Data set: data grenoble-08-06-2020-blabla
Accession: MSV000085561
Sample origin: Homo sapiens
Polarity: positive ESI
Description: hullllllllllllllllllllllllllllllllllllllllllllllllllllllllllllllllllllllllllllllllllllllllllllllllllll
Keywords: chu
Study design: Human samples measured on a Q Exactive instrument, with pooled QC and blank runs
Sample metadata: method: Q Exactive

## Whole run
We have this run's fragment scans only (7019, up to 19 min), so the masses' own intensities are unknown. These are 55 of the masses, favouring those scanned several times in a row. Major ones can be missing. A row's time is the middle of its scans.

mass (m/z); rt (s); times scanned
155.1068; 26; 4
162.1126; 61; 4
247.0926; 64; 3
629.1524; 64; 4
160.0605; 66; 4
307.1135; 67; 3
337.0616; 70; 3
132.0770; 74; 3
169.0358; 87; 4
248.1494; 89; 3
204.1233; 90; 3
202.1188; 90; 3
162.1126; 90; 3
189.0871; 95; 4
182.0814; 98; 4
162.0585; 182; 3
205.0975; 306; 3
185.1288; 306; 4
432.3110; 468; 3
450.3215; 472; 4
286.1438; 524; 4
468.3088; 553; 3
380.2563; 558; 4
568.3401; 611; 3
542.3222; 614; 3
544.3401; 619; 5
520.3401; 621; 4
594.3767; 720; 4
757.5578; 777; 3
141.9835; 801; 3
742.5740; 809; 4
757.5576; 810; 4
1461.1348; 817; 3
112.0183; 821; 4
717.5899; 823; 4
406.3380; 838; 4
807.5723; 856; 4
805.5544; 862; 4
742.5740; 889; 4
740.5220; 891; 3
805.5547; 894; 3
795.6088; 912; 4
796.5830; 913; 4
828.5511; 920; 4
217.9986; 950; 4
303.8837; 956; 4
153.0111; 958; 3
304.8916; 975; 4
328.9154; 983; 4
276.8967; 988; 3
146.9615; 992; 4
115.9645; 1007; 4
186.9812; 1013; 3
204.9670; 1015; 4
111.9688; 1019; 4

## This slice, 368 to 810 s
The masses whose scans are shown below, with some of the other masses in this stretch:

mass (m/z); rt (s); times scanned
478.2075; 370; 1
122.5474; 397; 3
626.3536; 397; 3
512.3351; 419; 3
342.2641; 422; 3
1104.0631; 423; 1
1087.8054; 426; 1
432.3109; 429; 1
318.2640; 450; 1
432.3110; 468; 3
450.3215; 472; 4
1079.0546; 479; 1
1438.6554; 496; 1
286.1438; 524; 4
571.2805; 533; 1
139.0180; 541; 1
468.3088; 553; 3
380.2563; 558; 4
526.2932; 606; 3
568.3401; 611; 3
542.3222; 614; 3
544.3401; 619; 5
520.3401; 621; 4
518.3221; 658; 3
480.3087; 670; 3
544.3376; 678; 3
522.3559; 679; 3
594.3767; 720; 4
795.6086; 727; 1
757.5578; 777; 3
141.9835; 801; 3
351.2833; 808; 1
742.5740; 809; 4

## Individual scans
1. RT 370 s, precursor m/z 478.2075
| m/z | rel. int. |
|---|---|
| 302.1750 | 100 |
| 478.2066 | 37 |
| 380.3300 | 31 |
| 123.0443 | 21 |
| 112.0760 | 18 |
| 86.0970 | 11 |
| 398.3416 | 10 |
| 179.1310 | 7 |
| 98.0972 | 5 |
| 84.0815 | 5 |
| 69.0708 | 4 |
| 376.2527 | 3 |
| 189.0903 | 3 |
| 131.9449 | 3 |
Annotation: Ion formula C24H32NO9+; adduct and structure open. A better scan would help confirm this.

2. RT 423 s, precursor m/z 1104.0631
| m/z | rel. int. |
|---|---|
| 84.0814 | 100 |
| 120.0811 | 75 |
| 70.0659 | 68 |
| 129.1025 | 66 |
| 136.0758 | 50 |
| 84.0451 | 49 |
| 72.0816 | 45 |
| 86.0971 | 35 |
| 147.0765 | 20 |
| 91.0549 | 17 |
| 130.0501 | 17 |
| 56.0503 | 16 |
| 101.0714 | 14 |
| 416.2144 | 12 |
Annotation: Small ions: 136.0758 C8H10NO+, 129.1025 C6H13N2O+, 120.0811 C8H10N+, 84.0814 C5H10N+, 70.0659 C4H8N+. Often a marker: 136.0758 (tyrosine immonium), 120.0811 (phenylalanine immonium), 84.0814 (lysine or pipecolate immonium); isomers are possible.

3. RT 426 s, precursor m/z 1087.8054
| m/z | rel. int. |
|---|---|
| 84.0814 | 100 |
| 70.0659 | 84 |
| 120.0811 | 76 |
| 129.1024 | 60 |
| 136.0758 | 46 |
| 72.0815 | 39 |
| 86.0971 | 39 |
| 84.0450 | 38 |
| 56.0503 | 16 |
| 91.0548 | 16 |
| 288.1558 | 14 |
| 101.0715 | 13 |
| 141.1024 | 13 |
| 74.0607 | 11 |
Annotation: Small ions: 136.0758 C8H10NO+, 129.1024 C6H13N2O+, 120.0811 C8H10N+, 84.0814 C5H10N+, 70.0659 C4H8N+. Often a marker: 136.0758 (tyrosine immonium), 120.0811 (phenylalanine immonium), 84.0814 (lysine or pipecolate immonium); isomers are possible.

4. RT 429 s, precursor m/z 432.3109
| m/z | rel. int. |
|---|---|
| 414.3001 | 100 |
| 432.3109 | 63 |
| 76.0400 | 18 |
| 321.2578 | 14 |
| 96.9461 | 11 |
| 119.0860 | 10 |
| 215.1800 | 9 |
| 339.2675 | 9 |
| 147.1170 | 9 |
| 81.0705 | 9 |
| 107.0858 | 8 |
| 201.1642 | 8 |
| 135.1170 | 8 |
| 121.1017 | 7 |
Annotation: Assigned ions: 215.1800 C16H23+, 147.1170 C11H15+, 119.0860 C9H11+, 76.0400 C2H6NO2+. Ion formula C26H42NO4+; adduct and structure open.

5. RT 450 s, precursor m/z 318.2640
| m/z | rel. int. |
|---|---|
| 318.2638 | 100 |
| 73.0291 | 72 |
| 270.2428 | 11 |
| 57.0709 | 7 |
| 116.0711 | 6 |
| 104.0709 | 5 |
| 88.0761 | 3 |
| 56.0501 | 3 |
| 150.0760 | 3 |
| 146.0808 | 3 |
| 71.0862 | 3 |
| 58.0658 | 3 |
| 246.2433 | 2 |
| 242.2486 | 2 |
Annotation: Fragment formulas: 116.0711 C5H10NO2+, 73.0291 C3H5O2+, 57.0709 C4H9+. Ion formula probably C17H36NO4+.

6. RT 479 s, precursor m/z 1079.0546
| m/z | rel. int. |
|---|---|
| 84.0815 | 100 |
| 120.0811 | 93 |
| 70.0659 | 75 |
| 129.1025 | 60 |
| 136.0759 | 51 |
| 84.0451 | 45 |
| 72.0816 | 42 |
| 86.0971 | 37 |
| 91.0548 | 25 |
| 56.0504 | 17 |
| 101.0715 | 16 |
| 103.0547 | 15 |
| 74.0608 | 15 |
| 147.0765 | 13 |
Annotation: Small ions: 136.0759 C8H10NO+, 129.1025 C6H13N2O+, 120.0811 C8H10N+, 84.0815 C5H10N+, 70.0659 C4H8N+. Often a marker: 136.0759 (tyrosine immonium), 120.0811 (phenylalanine immonium), 84.0815 (lysine or pipecolate immonium); isomers are possible.

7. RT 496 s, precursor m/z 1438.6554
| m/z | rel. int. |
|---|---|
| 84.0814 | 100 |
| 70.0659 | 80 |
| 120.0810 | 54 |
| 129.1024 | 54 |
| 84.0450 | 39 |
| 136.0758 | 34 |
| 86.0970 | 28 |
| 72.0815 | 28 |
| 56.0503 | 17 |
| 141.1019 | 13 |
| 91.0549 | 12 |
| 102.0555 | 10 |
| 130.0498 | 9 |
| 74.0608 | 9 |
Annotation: Small ions: 129.1024 C6H13N2O+, 120.0810 C8H10N+, 84.0814 C5H10N+, 84.0450 C4H6NO+, 70.0659 C4H8N+. Often a marker: 120.0810 (phenylalanine immonium), 84.0814 (lysine or pipecolate immonium), 84.0450 (glutamate or glutamine fragment); isomers are possible.

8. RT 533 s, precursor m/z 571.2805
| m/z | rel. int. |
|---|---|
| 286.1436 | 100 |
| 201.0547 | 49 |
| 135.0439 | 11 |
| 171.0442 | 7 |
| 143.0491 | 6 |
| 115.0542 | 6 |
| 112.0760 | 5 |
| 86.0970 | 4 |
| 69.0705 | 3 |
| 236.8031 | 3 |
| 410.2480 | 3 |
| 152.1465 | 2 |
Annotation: Peaks explained: 201.0547 C12H9O3+, 171.0442 C11H7O2+, 135.0439 C8H7O2+. Ion formula C34H39N2O6+; adduct and structure open.

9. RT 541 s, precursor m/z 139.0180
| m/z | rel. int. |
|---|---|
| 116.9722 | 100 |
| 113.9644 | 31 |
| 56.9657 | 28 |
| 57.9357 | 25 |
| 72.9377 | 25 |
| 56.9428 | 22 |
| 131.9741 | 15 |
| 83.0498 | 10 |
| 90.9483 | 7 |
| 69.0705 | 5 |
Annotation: Likely inorganic or metal-containing ion.

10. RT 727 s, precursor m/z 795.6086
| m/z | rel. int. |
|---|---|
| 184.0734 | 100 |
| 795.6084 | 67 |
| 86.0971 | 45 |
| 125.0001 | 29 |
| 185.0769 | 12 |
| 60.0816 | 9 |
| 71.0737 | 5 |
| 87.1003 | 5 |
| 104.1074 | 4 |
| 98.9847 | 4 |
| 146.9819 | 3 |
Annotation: Likely the lipid PC O-38:5 (C46H84NO7P, [M+H]+). The selected precursor is its M+1 isotope peak.

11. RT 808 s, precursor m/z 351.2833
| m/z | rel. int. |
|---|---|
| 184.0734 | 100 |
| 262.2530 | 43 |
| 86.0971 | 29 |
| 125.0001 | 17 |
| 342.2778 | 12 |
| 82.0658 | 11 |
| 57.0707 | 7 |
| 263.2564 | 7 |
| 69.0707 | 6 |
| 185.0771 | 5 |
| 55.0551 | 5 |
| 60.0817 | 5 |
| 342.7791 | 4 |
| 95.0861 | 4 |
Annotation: Small ions: 86.0971 C5H12N+, 82.0658 C5H8N+.

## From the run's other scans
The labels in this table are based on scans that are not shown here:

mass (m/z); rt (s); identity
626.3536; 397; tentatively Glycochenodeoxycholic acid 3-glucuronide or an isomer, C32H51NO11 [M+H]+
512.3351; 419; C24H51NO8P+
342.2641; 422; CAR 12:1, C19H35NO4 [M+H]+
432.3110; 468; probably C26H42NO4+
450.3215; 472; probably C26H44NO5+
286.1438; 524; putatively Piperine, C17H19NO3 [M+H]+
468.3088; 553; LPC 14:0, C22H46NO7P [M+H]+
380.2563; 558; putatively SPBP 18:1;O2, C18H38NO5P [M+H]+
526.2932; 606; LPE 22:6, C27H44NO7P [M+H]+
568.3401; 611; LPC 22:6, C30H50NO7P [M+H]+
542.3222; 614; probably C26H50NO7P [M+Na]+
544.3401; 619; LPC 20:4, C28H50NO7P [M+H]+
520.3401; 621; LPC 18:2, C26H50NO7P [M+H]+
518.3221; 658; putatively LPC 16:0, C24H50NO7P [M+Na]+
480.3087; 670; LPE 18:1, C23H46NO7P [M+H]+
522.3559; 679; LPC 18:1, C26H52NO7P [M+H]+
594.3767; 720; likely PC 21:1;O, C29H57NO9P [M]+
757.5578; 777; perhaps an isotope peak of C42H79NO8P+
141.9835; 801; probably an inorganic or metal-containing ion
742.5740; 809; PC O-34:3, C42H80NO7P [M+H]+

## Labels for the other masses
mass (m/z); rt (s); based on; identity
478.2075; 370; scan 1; probably C24H32NO9+
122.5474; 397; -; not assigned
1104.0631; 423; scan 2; not assigned
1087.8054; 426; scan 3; not assigned
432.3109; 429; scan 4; probably C26H42NO4+
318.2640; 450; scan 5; tentatively C17H36NO4+
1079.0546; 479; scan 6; not assigned
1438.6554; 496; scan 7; not assigned
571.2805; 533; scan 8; probably C34H39N2O6+
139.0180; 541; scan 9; probably an inorganic or metal-containing ion
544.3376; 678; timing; probably [M+Na]+ of the molecule that gives 522.3559 (LPC 18:1)
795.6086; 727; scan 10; perhaps an isotope peak of C46H85NO7P+
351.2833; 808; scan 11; not assigned

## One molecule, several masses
- At 679 s, 2 masses probably come from one molecule, LPC 18:1 (C26H52NO7P): 522.3559 [M+H]+ and 544.3376 [M+Na]+.